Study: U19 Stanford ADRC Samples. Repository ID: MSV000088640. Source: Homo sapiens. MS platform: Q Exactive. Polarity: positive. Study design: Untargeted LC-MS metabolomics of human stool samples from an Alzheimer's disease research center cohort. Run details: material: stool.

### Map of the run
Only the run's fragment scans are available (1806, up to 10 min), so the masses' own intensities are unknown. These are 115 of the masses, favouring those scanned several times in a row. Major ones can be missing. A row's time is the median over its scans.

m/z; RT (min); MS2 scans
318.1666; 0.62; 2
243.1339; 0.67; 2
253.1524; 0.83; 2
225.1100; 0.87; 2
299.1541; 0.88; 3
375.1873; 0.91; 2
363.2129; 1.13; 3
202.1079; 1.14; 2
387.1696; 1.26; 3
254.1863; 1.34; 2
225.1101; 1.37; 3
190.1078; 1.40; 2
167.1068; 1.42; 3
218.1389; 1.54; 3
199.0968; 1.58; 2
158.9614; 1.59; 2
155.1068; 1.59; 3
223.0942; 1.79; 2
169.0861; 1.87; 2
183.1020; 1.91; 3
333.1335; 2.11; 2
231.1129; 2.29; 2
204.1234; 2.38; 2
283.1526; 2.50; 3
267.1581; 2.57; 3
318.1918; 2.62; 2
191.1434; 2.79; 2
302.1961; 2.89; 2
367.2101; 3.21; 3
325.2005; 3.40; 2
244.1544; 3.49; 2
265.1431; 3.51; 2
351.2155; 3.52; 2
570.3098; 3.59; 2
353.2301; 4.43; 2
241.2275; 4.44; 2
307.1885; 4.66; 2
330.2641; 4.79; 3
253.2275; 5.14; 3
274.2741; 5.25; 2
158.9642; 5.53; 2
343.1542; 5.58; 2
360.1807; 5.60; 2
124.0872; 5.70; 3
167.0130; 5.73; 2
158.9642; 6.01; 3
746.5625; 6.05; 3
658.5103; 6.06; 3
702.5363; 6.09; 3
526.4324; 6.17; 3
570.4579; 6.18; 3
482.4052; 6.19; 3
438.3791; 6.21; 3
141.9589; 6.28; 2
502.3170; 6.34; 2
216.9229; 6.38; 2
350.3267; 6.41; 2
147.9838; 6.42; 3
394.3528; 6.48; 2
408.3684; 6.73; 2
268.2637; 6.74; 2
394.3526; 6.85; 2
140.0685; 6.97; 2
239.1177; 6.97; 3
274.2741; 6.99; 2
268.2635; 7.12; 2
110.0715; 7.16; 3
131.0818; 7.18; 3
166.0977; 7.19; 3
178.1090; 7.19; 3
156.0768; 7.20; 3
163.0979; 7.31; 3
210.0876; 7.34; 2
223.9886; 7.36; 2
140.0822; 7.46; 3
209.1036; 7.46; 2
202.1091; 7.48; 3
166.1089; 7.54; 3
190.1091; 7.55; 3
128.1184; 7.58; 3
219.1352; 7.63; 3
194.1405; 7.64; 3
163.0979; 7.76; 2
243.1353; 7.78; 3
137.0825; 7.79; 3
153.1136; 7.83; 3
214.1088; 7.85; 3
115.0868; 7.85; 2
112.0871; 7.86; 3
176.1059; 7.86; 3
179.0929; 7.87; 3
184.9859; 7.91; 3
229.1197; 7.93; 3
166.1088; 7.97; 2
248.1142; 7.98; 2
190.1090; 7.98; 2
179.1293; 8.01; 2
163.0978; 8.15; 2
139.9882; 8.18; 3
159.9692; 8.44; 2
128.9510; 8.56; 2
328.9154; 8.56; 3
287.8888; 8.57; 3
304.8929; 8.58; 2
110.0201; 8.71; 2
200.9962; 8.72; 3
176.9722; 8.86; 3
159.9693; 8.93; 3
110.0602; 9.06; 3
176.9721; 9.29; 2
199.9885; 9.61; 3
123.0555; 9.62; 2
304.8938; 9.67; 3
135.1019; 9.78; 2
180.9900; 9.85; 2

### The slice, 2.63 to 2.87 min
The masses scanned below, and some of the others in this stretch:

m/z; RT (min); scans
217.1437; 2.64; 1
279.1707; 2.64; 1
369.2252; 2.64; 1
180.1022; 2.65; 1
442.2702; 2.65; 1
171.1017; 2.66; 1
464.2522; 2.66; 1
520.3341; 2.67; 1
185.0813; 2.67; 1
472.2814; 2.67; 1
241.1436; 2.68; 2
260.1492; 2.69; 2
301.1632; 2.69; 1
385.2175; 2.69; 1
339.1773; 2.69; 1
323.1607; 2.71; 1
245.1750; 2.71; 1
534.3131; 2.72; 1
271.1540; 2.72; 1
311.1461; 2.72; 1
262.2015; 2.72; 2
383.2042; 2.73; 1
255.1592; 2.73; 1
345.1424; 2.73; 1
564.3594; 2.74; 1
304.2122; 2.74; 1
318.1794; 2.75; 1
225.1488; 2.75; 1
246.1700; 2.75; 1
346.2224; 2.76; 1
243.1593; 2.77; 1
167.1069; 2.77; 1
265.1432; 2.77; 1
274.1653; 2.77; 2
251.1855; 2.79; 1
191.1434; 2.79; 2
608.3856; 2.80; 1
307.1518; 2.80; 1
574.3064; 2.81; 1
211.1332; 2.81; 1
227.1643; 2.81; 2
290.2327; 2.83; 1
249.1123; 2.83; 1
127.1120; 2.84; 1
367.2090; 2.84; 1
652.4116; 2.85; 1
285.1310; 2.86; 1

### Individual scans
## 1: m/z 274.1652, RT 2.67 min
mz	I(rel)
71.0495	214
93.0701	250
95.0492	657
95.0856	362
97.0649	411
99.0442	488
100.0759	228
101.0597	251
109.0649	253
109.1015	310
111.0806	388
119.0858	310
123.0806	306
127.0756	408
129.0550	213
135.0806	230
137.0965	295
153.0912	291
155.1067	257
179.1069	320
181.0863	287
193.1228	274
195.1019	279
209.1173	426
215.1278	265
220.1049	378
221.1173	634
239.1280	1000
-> The ion is C13H24NO5+.
Annotated peaks: 239.1280 = C13H19O4+ (H2O + NH3 lost); 221.1173 = C13H17O3+ (2 H2O + NH3 lost); 215.1278 = C11H19O4+ (C2H5NO lost); 209.1173 = C12H17O3+; 195.1019 = C11H15O3+; 193.1228 = C12H17O2+; 181.0863 = C10H13O3+; 179.1069 = C11H15O2+; 155.1067 = C9H15O2+ (C4H9NO3 lost); 153.0912 = C9H13O2+ (C4H11NO3 lost); 137.0965 = C9H13O+ (C4H11NO4 lost); 135.0806 = C9H11O+; 129.0550 = C6H9O3+ (C7H15NO2 lost); 127.0756 = C7H11O2+ (C6H13NO3 lost); 123.0806 = C8H11O+ (C5H13NO4 lost); 119.0858 = C9H11+; 111.0806 = C7H11O+ (C6H13NO4 lost); 109.1015 = C8H13+ (C5H11NO5 lost); 109.0649 = C7H9O+ (C6H15NO4 lost); 101.0597 = C5H9O2+ (C8H15NO3 lost); 99.0442 = C5H7O2+ (C8H17NO3 lost); 97.0649 = C6H9O+ (C7H15NO4 lost); 95.0856 = C7H11+ (C6H13NO5 lost); 95.0492 = C6H7O+ (C7H17NO4 lost); 93.0701 = C7H9+ (C6H15NO5 lost); 71.0495 = C4H7O+

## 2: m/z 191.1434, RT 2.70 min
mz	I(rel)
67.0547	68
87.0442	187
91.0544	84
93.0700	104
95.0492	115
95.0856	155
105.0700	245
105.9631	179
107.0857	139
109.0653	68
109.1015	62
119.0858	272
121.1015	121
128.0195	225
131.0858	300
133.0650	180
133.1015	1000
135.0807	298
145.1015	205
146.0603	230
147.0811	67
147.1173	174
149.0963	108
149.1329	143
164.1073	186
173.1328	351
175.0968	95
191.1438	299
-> The ion is C13H19O+.
Annotated peaks: 191.1438 = precursor; 173.1328 = C13H17+ (H2O lost); 149.1329 = C11H17+ (C2H2O lost); 149.0963 = C10H13O+ (C3H6 lost); 147.1173 = C11H15+ (C2H4O lost); 147.0811 = C10H11O+ (C3H8 lost); 145.1015 = C11H13+ (C2H6O lost); 135.0807 = C9H11O+ (C4H8 lost); 133.1015 = C10H13+ (C3H6O lost); 133.0650 = C9H9O+ (C4H10 lost); 131.0858 = C10H11+ (C3H8O lost); 121.1015 = C9H13+ (C4H6O lost); 119.0858 = C9H11+ (C4H8O lost); 109.1015 = C8H13+ (C5H6O lost); 109.0653 = C7H9O+ (C6H10 lost); 107.0857 = C8H11+ (C5H8O lost); 105.0700 = C8H9+ (C5H10O lost); 95.0856 = C7H11+ (C6H8O lost); 95.0492 = C6H7O+ (C7H12 lost); 93.0700 = C7H9+ (C6H10O lost); 91.0544 = C7H7+ (C6H12O lost); 67.0547 = C5H7+ (C8H12O lost)

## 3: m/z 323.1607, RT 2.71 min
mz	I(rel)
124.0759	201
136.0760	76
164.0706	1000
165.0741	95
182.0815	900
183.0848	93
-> Best ion formula, uncertain: C16H23N2O5+.
Annotated peaks: 182.0815 = C9H12NO3+ (C7H11NO2 lost); 164.0706 = C9H10NO2+ (C7H13NO3 lost); 136.0760 = C8H10NO+ (C8H13NO4 lost); 124.0759 = C7H10NO+ (C9H13NO4 lost)

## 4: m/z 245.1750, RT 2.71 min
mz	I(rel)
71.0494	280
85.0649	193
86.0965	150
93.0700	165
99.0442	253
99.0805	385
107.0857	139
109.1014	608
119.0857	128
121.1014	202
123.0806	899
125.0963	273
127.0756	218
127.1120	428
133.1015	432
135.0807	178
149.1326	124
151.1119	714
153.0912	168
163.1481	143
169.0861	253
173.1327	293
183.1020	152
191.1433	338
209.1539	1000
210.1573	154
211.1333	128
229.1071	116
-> Formula only (level 4): C13H24O4, [M+H]+.
Annotated peaks: 211.1333 = C12H19O3+; 209.1539 = C13H21O2+ (2 H2O lost); 191.1433 = C13H19O+ (3 H2O lost); 183.1020 = C10H15O3+; 173.1327 = C13H17+; 163.1481 = C12H19+; 151.1119 = C10H15O+; 149.1326 = C11H17+; 133.1015 = C10H13+; 127.1120 = C8H15O+ (C5H10O3 lost); 127.0756 = C7H11O2+ (C6H14O2 lost); 125.0963 = C8H13O+ (C5H12O3 lost); 123.0806 = C8H11O+; 121.1014 = C9H13+; 119.0857 = C9H11+; 109.1014 = C8H13+ (C5H12O4 lost); 107.0857 = C8H11+; 99.0805 = C6H11O+ (C7H14O3 lost); 99.0442 = C5H7O2+ (C8H18O2 lost); 93.0700 = C7H9+; 85.0649 = C5H9O+ (C8H16O3 lost); 71.0494 = C4H7O+ (C9H18O3 lost)

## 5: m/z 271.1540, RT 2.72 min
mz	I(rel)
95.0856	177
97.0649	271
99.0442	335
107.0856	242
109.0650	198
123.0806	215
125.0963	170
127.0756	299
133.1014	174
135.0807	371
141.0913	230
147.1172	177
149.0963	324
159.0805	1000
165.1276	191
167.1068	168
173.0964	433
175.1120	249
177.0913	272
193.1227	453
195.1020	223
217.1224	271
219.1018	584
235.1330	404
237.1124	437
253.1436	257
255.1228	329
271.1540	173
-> The ion is C14H23O5+.
Annotated peaks: 271.1540 = precursor; 255.1228 = C13H19O5+ (CH4 lost); 253.1436 = C14H21O4+ (H2O lost); 237.1124 = C13H17O4+; 235.1330 = C14H19O3+ (2 H2O lost); 219.1018 = C13H15O3+; 217.1224 = C14H17O2+ (3 H2O lost); 195.1020 = C11H15O3+ (C3H8O2 lost); 193.1227 = C12H17O2+ (C2H6O3 lost); 177.0913 = C11H13O2+; 175.1120 = C12H15O+; 173.0964 = C12H13O+; 167.1068 = C10H15O2+ (C4H8O3 lost); 165.1276 = C11H17O+ (C3H6O4 lost); 159.0805 = C11H11O+; 149.0963 = C10H13O+ (C4H10O4 lost); 147.1172 = C11H15+ (C3H8O5 lost); 141.0913 = C8H13O2+ (C6H10O3 lost); 135.0807 = C9H11O+ (C5H12O4 lost); 133.1014 = C10H13+ (C4H10O5 lost); 127.0756 = C7H11O2+ (C7H12O3 lost); 125.0963 = C8H13O+ (C6H10O4 lost); 123.0806 = C8H11O+ (C6H12O4 lost); 109.0650 = C7H9O+ (C7H14O4 lost); 107.0856 = C8H11+ (C6H12O5 lost); 99.0442 = C5H7O2+ (C9H16O3 lost); 97.0649 = C6H9O+ (C8H14O4 lost); 95.0856 = C7H11+ (C7H12O5 lost)

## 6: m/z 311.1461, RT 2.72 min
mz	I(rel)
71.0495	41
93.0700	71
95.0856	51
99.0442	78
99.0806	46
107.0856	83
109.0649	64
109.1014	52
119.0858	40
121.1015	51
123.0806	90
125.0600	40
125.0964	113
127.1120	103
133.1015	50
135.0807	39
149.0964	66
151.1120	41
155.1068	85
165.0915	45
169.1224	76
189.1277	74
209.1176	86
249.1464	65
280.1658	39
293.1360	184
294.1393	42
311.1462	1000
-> Ion C14H24NaO6+, likely [M+Na]+ of C14H24O6; structure open.
Annotated peaks: 311.1462 = precursor; 293.1360 = C14H22NaO5+ (H2O lost); 249.1464 = C13H22NaO3+ (CH2O3 lost); 209.1176 = C12H17O3+; 189.1277 = C13H17O+; 169.1224 = C10H17O2+ (C4H7NaO4 lost); 165.0915 = C10H13O2+; 155.1068 = C9H15O2+ (C5H9NaO4 lost); 151.1120 = C10H15O+ (C4H9NaO5 lost); 149.0964 = C10H13O+; 135.0807 = C9H11O+; 133.1015 = C10H13+; 127.1120 = C8H15O+ (C6H9NaO5 lost); 125.0964 = C8H13O+ (C6H11NaO5 lost); 125.0600 = C7H9O2+ (C7H15NaO4 lost); 123.0806 = C8H11O+ (C6H13NaO5 lost); 121.1015 = C9H13+ (C5H11NaO6 lost); 119.0858 = C9H11+; 109.1014 = C8H13+; 109.0649 = C7H9O+; 107.0856 = C8H11+; 99.0806 = C6H11O+; 99.0442 = C5H7O2+; 95.0856 = C7H11+; 93.0700 = C7H9+; 71.0495 = C4H7O+

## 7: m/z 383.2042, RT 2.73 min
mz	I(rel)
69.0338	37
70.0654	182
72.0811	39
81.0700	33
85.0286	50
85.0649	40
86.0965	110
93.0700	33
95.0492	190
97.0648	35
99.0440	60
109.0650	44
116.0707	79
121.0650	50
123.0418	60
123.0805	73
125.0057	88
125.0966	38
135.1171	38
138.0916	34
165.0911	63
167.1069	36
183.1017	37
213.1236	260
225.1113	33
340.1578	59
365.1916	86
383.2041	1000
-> Low-mass fragments fit 167.1069 C10H15O2+, 138.0916 C8H12NO+, 135.1171 C10H15+, 125.0966 C8H13O+, 123.0805 C8H11O+, 121.0650 C8H9O+, 116.0707 C5H10NO2+, 109.0650 C7H9O+, 99.0440 C5H7O2+, 97.0648 C6H9O+, 95.0492 C6H7O+, 93.0700 C7H9+, 86.0965 C5H12N+, 85.0649 C5H9O+, 85.0286 C4H5O2+, 81.0700 C6H9+, 72.0811 C4H10N+, 70.0654 C4H8N+, 69.0338 C4H5O+. Commonly read as 86.0965 (leucine or isoleucine immonium), 70.0654 (proline immonium), though other structures fit. No confident formula. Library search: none.

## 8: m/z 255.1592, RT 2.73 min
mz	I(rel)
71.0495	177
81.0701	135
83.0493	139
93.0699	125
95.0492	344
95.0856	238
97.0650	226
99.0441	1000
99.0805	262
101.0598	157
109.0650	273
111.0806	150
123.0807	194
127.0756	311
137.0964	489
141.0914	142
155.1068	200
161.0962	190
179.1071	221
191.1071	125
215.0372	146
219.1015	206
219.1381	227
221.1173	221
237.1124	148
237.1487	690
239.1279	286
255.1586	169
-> The ion is C14H23O4+.
Annotated peaks: 255.1586 = precursor; 239.1279 = C13H19O4+ (CH4 lost); 237.1487 = C14H21O3+ (H2O lost); 221.1173 = C13H17O3+; 219.1381 = C14H19O2+ (2 H2O lost); 191.1071 = C12H15O2+; 179.1071 = C11H15O2+ (C3H8O2 lost); 161.0962 = C11H13O+; 155.1068 = C9H15O2+ (C5H8O2 lost); 141.0914 = C8H13O2+ (C6H10O2 lost); 137.0964 = C9H13O+ (C5H10O3 lost); 127.0756 = C7H11O2+ (C7H12O2 lost); 123.0807 = C8H11O+ (C6H12O3 lost); 111.0806 = C7H11O+ (C7H12O3 lost); 109.0650 = C7H9O+ (C7H14O3 lost); 101.0598 = C5H9O2+ (C9H14O2 lost); 99.0805 = C6H11O+ (C8H12O3 lost); 99.0441 = C5H7O2+ (C9H16O2 lost); 97.0650 = C6H9O+ (C8H14O3 lost); 95.0856 = C7H11+ (C7H12O4 lost); 95.0492 = C6H7O+ (C8H16O3 lost); 93.0699 = C7H9+ (C7H14O4 lost); 83.0493 = C5H7O+ (C9H16O3 lost); 81.0701 = C6H9+ (C8H14O4 lost); 71.0495 = C4H7O+ (C10H16O3 lost)

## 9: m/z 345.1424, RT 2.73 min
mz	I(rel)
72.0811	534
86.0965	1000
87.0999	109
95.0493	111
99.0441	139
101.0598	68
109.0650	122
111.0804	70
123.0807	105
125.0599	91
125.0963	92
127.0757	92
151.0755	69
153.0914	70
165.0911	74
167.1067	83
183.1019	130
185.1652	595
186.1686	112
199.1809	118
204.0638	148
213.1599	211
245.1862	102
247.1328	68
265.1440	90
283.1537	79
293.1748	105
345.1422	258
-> Best ion formula, uncertain: C16H22N2NaO5+. This ion alone may not settle the call.
Annotated peaks: 345.1422 = precursor; 265.1440 = C15H21O4+ (CHN2NaO lost); 247.1328 = C15H19O3+ (CH3N2NaO2 lost); 204.0638 = C9H11NNaO3+ (C7H11NO2 lost); 183.1019 = C10H15O3+ (C6H7N2NaO2 lost); 167.1067 = C10H15O2+ (C6H7N2NaO3 lost); 165.0911 = C10H13O2+ (C6H9N2NaO3 lost); 153.0914 = C9H13O2+ (C7H9N2NaO3 lost); 151.0755 = C9H11O2+ (C7H11N2NaO3 lost); 127.0757 = C7H11O2+; 125.0963 = C8H13O+; 125.0599 = C7H9O2+; 123.0807 = C8H11O+; 111.0804 = C7H11O+; 109.0650 = C7H9O+; 101.0598 = C5H9O2+; 99.0441 = C5H7O2+; 95.0493 = C6H7O+; 86.0965 = C5H12N+; 72.0811 = C4H10N+

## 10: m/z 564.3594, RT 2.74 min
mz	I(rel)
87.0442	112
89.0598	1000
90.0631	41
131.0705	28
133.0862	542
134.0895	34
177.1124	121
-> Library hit: dodecaethylene glycol; C24H50O13; [M+NH4]+; OCCOCCOCCOCCOCCOCCOCCOCCOCCOCCOCCOCCO. A positional isomer or stereoisomer could give the same spectrum. (Organic oxygen compounds / Organooxygen compounds).
Annotated peaks: 177.1124 = C8H17O4+ from *CCOCCOCCOCCO; 133.0862 = C6H13O3+ from *CCOCCOCCO; 131.0705 = C6H11O3+; 89.0598 = C4H9O2+ from *CCOCCO; 87.0442 = C4H7O2+

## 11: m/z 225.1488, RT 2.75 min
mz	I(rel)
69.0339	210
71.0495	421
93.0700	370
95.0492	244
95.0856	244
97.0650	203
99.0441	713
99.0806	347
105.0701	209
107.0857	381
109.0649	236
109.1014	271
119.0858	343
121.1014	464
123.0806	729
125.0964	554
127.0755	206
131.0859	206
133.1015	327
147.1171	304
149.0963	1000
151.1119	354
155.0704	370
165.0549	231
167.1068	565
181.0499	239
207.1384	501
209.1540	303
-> The ion is C13H21O3+.
Annotated peaks: 207.1384 = C13H19O2+ (H2O lost); 167.1068 = C10H15O2+ (C3H6O lost); 155.0704 = C8H11O3+ (C5H10 lost); 151.1119 = C10H15O+ (C3H6O2 lost); 149.0963 = C10H13O+ (C3H8O2 lost); 147.1171 = C11H15+ (C2H6O3 lost); 133.1015 = C10H13+ (C3H8O3 lost); 131.0859 = C10H11+; 127.0755 = C7H11O2+ (C6H10O lost); 125.0964 = C8H13O+ (C5H8O2 lost); 123.0806 = C8H11O+ (C5H10O2 lost); 121.1014 = C9H13+ (C4H8O3 lost); 119.0858 = C9H11+ (C4H10O3 lost); 109.1014 = C8H13+ (C5H8O3 lost); 109.0649 = C7H9O+ (C6H12O2 lost); 107.0857 = C8H11+ (C5H10O3 lost); 105.0701 = C8H9+ (C5H12O3 lost); 99.0806 = C6H11O+ (C7H10O2 lost); 99.0441 = C5H7O2+ (C8H14O lost); 97.0650 = C6H9O+ (C7H12O2 lost); 95.0856 = C7H11+ (C6H10O3 lost); 95.0492 = C6H7O+ (C7H14O2 lost); 93.0700 = C7H9+ (C6H12O3 lost); 71.0495 = C4H7O+ (C9H14O2 lost); 69.0339 = C4H5O+ (C9H16O2 lost)

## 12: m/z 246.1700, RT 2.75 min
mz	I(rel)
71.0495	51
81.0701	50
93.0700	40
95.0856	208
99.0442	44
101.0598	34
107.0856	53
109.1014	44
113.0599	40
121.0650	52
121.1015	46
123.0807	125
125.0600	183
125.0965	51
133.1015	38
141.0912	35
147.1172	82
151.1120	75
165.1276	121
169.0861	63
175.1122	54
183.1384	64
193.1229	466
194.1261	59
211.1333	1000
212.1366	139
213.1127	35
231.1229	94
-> Ion C12H24NO4+, likely [M+NH4]+ of C12H20O4; structure open.
Annotated peaks: 211.1333 = C12H19O3+ (H2O + NH3 lost); 193.1229 = C12H17O2+ (2 H2O + NH3 lost); 183.1384 = C11H19O2+ (CH5NO2 lost); 175.1122 = C12H15O+; 169.0861 = C9H13O3+; 165.1276 = C11H17O+; 151.1120 = C10H15O+; 147.1172 = C11H15+; 125.0965 = C8H13O+ (C4H11NO3 lost); 125.0600 = C7H9O2+; 123.0807 = C8H11O+; 121.1015 = C9H13+; 121.0650 = C8H9O+; 113.0599 = C6H9O2+ (C6H15NO2 lost); 109.1014 = C8H13+ (C4H11NO4 lost); 107.0856 = C8H11+; 99.0442 = C5H7O2+ (C7H17NO2 lost); 95.0856 = C7H11+ (C5H13NO4 lost); 93.0700 = C7H9+; 81.0701 = C6H9+ (C6H15NO4 lost); 71.0495 = C4H7O+ (C8H17NO3 lost)

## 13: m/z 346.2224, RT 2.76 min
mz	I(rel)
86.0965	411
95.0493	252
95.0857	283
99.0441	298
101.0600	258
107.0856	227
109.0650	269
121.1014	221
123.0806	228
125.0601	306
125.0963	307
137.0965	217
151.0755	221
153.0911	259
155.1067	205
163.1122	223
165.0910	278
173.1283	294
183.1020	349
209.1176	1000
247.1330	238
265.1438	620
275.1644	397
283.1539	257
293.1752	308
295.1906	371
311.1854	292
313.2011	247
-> Best ion formula, uncertain: C17H32NO6+.
Annotated peaks: 311.1854 = C17H27O5+ (H2O + NH3 lost); 293.1752 = C17H25O4+ (2 H2O + NH3 lost); 283.1539 = C15H23O5+; 275.1644 = C17H23O3+; 265.1438 = C15H21O4+; 247.1330 = C15H19O3+; 183.1020 = C10H15O3+ (C7H17NO3 lost); 165.0910 = C10H13O2+; 163.1122 = C11H15O+; 155.1067 = C9H15O2+ (C8H17NO4 lost); 153.0911 = C9H13O2+ (C8H19NO4 lost); 151.0755 = C9H11O2+; 137.0965 = C9H13O+; 125.0963 = C8H13O+; 125.0601 = C7H9O2+; 123.0806 = C8H11O+; 121.1014 = C9H13+; 109.0650 = C7H9O+; 107.0856 = C8H11+; 101.0600 = C5H9O2+; 99.0441 = C5H7O2+; 95.0857 = C7H11+; 95.0493 = C6H7O+

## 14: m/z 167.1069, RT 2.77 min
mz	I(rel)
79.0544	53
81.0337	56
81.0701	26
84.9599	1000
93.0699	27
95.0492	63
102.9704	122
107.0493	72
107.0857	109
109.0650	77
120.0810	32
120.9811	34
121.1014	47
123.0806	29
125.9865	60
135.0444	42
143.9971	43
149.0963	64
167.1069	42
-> Ion C10H15O2+, likely [M+H]+ of C10H14O2; structure open. Some main peaks are unassigned, so the spectrum may be mixed.

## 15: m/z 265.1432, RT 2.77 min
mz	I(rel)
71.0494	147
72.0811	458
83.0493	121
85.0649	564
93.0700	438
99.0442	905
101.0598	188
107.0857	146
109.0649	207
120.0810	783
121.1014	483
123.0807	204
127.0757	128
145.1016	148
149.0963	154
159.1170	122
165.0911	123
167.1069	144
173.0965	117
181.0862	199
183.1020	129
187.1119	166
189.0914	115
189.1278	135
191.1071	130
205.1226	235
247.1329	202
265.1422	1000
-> Losses from the precursor: H2O to 247.1329, C2H4O2 to 205.1226. Low-mass fragments fit 167.1069 C10H15O2+, 159.1170 C12H15+, 149.0963 C10H13O+, 145.1016 C11H13+, 127.0757 C7H11O2+, 123.0807 C8H11O+, 121.1014 C9H13+, 120.0810 C8H10N+, 109.0649 C7H9O+, 107.0857 C8H11+, 101.0598 C5H9O2+, 99.0442 C5H7O2+, 93.0700 C7H9+, 85.0649 C5H9O+, 83.0493 C5H7O+, 72.0811 C4H10N+, 71.0494 C4H7O+. Commonly read as 120.0810 (phenylalanine immonium), though other structures fit. No confident formula. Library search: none.

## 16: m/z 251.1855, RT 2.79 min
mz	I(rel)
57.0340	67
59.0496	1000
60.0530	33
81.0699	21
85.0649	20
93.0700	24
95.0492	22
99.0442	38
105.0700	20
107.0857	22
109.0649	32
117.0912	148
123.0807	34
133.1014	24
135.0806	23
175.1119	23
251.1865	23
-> Ion C12H27O5+, likely [M+H]+ of C12H26O5; structure open. Likely class: Organooxygen compounds.
Possible structures for C12H26O5 [M+H]+ (probability): Tetrapropylene glycol, CC(O)COC(C)COC(C)COC(C)CO 48%; CC(O)COCC(C)OC(C)COCC(C)O 5%; 1-[2-[2-(2-hydroxypropoxy)propoxy]propoxy]propan-2-ol, CC(O)COCC(C)OCC(C)OCC(C)O 4%; CC(O)COC(C)COCC(C)OCC(C)O 4%; other 39%
Annotated peaks: 251.1865 = precursor; 117.0912 = C6H13O2+ (C6H14O3 lost); 59.0496 = C3H7O+ (C9H20O4 lost); 57.0340 = C3H5O+

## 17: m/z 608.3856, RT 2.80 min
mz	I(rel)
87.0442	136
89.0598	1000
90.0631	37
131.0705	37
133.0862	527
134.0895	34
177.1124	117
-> C26H54O14, [M+NH4]+: HO-PEG13-OH or an isomer (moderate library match). OCCOCCOCCOCCOCCOCCOCCOCCOCCOCCOCCOCCOCCO.
Annotated peaks: 177.1124 = C8H17O4+; 133.0862 = C6H13O3+; 89.0598 = C4H9O2+; 87.0442 = C4H7O2+

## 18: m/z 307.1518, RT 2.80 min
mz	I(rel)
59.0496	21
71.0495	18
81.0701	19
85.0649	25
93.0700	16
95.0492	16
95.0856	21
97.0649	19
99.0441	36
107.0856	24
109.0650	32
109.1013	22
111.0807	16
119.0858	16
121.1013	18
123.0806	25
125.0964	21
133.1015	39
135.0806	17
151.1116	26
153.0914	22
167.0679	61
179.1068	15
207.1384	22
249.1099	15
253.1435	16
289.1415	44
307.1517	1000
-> Ion C15H24NaO5+, likely [M+Na]+ of C15H24O5; structure open.
Annotated peaks: 307.1517 = precursor; 289.1415 = C15H22NaO4+ (H2O lost); 253.1435 = C14H21O4+ (CH3NaO lost); 249.1099 = C12H18NaO4+ (C3H6O lost); 207.1384 = C13H19O2+ (C2H5NaO3 lost); 179.1068 = C11H15O2+ (C4H9NaO3 lost); 167.0679 = C7H12NaO3+ (C8H12O2 lost); 153.0914 = C9H13O2+ (C6H11NaO3 lost); 151.1116 = C10H15O+ (C5H9NaO4 lost); 135.0806 = C9H11O+ (C6H13NaO4 lost); 133.1015 = C10H13+ (C5H11NaO5 lost); 125.0964 = C8H13O+ (C7H11NaO4 lost); 123.0806 = C8H11O+ (C7H13NaO4 lost); 121.1013 = C9H13+ (C6H11NaO5 lost); 119.0858 = C9H11+ (C6H13NaO5 lost); 111.0807 = C7H11O+ (C8H13NaO4 lost); 109.1013 = C8H13+ (C7H11NaO5 lost); 109.0650 = C7H9O+ (C8H15NaO4 lost); 107.0856 = C8H11+; 99.0441 = C5H7O2+; 97.0649 = C6H9O+; 95.0856 = C7H11+; 95.0492 = C6H7O+; 93.0700 = C7H9+; 85.0649 = C5H9O+; 81.0701 = C6H9+; 71.0495 = C4H7O+; 59.0496 = C3H7O+

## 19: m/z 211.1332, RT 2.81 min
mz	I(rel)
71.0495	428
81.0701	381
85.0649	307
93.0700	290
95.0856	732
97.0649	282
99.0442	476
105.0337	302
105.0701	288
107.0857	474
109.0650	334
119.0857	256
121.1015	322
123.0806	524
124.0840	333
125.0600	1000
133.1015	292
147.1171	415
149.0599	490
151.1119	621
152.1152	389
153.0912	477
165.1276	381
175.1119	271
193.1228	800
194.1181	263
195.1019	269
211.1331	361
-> Elutes with scan 12, and the two masses fit one molecule, C12H20O4, as [M+NH4]+ there and [M+H-H2O]+ here. The ion is then C12H19O3+.
Annotated peaks: 211.1331 = precursor; 195.1019 = C11H15O3+ (CH4 lost); 193.1228 = C12H17O2+ (H2O lost); 175.1119 = C12H15O+ (2 H2O lost); 165.1276 = C11H17O+ (CH2O2 lost); 153.0912 = C9H13O2+ (C3H6O lost); 151.1119 = C10H15O+ (C2H4O2 lost); 149.0599 = C9H9O2+; 147.1171 = C11H15+ (CH2O2 + H2O lost); 133.1015 = C10H13+ (C2H6O3 lost); 125.0600 = C7H9O2+ (C5H10O lost); 123.0806 = C8H11O+ (C4H8O2 lost); 121.1015 = C9H13+ (C3H6O3 lost); 119.0857 = C9H11+ (C3H8O3 lost); 109.0650 = C7H9O+ (C5H10O2 lost); 107.0857 = C8H11+ (C4H8O3 lost); 105.0701 = C8H9+ (C4H10O3 lost); 105.0337 = C7H5O+; 99.0442 = C5H7O2+ (C7H12O lost); 97.0649 = C6H9O+ (C6H10O2 lost); 95.0856 = C7H11+ (C5H8O3 lost); 93.0700 = C7H9+ (C5H10O3 lost); 85.0649 = C5H9O+ (C7H10O2 lost); 81.0701 = C6H9+ (C6H10O3 lost); 71.0495 = C4H7O+ (C8H12O2 lost)

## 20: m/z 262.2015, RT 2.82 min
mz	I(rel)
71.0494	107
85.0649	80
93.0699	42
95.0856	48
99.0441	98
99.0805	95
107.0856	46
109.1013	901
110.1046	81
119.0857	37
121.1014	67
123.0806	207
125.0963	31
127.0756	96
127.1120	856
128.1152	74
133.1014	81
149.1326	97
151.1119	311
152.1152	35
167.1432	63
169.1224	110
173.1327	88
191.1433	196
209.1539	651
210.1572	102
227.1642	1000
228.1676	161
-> Appears at about the same time as scan 4, and the two masses fit one molecule, C13H24O4, as [M+H]+ there and [M+NH4]+ here. That would make the ion C13H28NO4+.
Possible structures for C13H24O4 [M+NH4]+ (probability): CC(=O)CCC(O)C1(C)CCC(C(C)(C)O)O1 11%; other 89%
Annotated peaks: 227.1642 = C13H23O3+ (H2O + NH3 lost); 209.1539 = C13H21O2+ (2 H2O + NH3 lost); 191.1433 = C13H19O+; 173.1327 = C13H17+; 169.1224 = C10H17O2+; 167.1432 = C11H19O+; 151.1119 = C10H15O+; 149.1326 = C11H17+; 133.1014 = C10H13+; 127.1120 = C8H15O+ (C5H13NO3 lost); 127.0756 = C7H11O2+; 123.0806 = C8H11O+; 121.1014 = C9H13+; 109.1013 = C8H13+; 107.0856 = C8H11+; 99.0805 = C6H11O+ (C7H17NO3 lost); 99.0441 = C5H7O2+; 95.0856 = C7H11+; 93.0699 = C7H9+; 85.0649 = C5H9O+ (C8H19NO3 lost); 71.0494 = C4H7O+ (C9H21NO3 lost)

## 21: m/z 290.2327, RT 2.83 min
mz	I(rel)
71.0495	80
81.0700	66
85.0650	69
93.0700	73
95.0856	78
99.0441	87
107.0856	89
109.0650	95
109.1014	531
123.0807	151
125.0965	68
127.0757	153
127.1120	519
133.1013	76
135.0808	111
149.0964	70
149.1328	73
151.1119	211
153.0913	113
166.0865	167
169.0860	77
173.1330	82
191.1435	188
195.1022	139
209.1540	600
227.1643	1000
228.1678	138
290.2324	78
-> Ion C15H32NO4+, likely [M+NH4]+ of C15H28O4; structure open.
Annotated peaks: 290.2324 = precursor; 227.1643 = C13H23O3+; 209.1540 = C13H21O2+; 191.1435 = C13H19O+; 173.1330 = C13H17+; 153.0913 = C9H13O2+; 151.1119 = C10H15O+; 149.1328 = C11H17+; 149.0964 = C10H13O+; 135.0808 = C9H11O+; 133.1013 = C10H13+; 127.1120 = C8H15O+ (C7H17NO3 lost); 127.0757 = C7H11O2+; 125.0965 = C8H13O+; 123.0807 = C8H11O+; 109.1014 = C8H13+; 109.0650 = C7H9O+; 107.0856 = C8H11+; 99.0441 = C5H7O2+; 95.0856 = C7H11+; 93.0700 = C7H9+; 85.0650 = C5H9O+; 81.0700 = C6H9+; 71.0495 = C4H7O+

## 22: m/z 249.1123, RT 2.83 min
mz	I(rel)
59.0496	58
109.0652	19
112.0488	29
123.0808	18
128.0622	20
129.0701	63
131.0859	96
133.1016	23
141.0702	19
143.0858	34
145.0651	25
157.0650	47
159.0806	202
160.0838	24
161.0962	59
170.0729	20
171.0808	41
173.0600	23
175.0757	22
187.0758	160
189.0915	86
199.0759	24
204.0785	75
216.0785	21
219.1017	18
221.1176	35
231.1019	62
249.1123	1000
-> The ion is C14H17O4+.
Annotated peaks: 249.1123 = precursor; 231.1019 = C14H15O3+ (H2O lost); 221.1176 = C13H17O3+ (CO lost); 219.1017 = C13H15O3+ (CH2O lost); 216.0785 = C13H12O3+•; 204.0785 = C12H12O3+•; 199.0759 = C13H11O2+; 189.0915 = C12H13O2+ (C2H4O2 lost); 187.0758 = C12H11O2+ (C2H6O2 lost); 175.0757 = C11H11O2+ (C3H6O2 lost); 173.0600 = C11H9O2+ (C3H8O2 lost); 171.0808 = C12H11O+ (C2H6O3 lost); 161.0962 = C11H13O+ (C3H4O3 lost); 159.0806 = C11H11O+ (C3H6O3 lost); 157.0650 = C11H9O+ (C3H8O3 lost); 145.0651 = C10H9O+ (C4H8O3 lost); 143.0858 = C11H11+ (C3H6O4 lost); 141.0702 = C11H9+ (C3H8O4 lost); 133.1016 = C10H13+ (C4H4O4 lost); 131.0859 = C10H11+ (C4H6O4 lost); 129.0701 = C10H9+ (C4H8O4 lost); 128.0622 = C10H8+•; 123.0808 = C8H11O+ (C6H6O3 lost); 109.0652 = C7H9O+ (C7H8O3 lost); 59.0496 = C3H7O+ (C11H10O3 lost)

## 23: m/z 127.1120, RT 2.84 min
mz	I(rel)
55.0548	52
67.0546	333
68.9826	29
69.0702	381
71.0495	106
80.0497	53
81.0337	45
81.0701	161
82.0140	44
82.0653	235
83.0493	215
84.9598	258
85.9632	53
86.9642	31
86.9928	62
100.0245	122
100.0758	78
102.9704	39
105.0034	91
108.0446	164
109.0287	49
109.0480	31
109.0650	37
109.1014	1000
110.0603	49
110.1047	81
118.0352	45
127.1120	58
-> The ion is C8H15O+.
Possible structures for C8H14O [M+H]+ (probability): sulcatone, CC(=O)CCC=C(C)C 32%; 5-Octen-2-one, CCC=CCCC(C)=O 5%; 5-Methyl-5-hepten-2-one, CC=C(C)CCC(C)=O 5%; other 58%
Annotated peaks: 127.1120 = precursor; 109.1014 = C8H13+ (H2O lost); 83.0493 = C5H7O+ (C3H8 lost); 81.0701 = C6H9+ (C2H6O lost); 71.0495 = C4H7O+ (C4H8 lost); 69.0702 = C5H9+ (C3H6O lost); 67.0546 = C5H7+ (C3H8O lost); 55.0548 = C4H7+ (C4H8O lost)

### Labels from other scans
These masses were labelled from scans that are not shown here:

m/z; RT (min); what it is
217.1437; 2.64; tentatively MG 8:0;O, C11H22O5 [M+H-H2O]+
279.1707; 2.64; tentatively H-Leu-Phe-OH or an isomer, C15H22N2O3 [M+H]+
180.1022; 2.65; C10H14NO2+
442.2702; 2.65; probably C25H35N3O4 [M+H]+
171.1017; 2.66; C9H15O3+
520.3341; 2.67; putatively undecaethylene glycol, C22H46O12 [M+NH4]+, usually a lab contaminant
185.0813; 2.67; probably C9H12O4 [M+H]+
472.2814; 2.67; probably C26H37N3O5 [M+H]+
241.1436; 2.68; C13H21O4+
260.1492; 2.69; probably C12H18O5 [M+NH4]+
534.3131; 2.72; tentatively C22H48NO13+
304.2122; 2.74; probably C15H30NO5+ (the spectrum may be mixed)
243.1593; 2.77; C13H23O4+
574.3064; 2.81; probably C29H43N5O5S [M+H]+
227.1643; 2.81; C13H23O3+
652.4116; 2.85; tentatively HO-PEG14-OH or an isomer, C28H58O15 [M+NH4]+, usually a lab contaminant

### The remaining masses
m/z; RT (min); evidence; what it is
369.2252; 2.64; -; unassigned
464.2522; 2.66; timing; probably [M+Na]+ of the molecule that gives 442.2702 (C25H35N3O4)
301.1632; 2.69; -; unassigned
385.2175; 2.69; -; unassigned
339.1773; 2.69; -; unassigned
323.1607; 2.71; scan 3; tentatively C16H23N2O5+
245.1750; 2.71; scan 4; probably C13H24O4 [M+H]+
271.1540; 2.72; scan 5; C14H23O5+
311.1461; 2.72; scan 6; probably C14H24O6 [M+Na]+
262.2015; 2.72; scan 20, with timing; probably [M+NH4]+ of the molecule that gives 245.1750 (C13H24O4)
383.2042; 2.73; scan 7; unassigned
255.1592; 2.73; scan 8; C14H23O4+
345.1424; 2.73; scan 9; tentatively C16H22N2NaO5+
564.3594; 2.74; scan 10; putatively dodecaethylene glycol, C24H50O13 [M+NH4]+, usually a lab contaminant
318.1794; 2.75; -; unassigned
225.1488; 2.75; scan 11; C13H21O3+
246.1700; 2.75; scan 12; probably C12H20O4 [M+NH4]+
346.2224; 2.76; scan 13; tentatively C17H32NO6+
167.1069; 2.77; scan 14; probably C10H14O2 [M+H]+ (the spectrum may be mixed)
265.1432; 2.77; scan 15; unassigned
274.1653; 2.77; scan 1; C13H24NO5+
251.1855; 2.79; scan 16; probably C12H26O5 [M+H]+
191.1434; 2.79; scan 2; C13H19O+
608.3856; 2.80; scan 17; tentatively HO-PEG13-OH or an isomer, C26H54O14 [M+NH4]+, usually a lab contaminant
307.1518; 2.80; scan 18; probably C15H24O5 [M+Na]+
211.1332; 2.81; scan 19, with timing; probably [M+H-H2O]+ of the molecule that gives 246.1700 (C12H20O4)
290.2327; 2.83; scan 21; probably C15H28O4 [M+NH4]+
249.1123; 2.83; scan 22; C14H17O4+
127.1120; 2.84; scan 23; C8H15O+
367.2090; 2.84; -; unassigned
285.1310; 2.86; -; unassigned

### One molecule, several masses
- At 2.65 min, 2 masses probably come from one molecule, C25H35N3O4: 442.2702 [M+H]+ and 464.2522 [M+Na]+.
- At 2.71 min, 2 masses probably come from one molecule, C13H24O4: 245.1750 [M+H]+ and 262.2015 [M+NH4]+.
- At 2.75 min, 2 masses probably come from one molecule, C12H20O4: 246.1700 [M+NH4]+ and 211.1332 [M+H-H2O]+.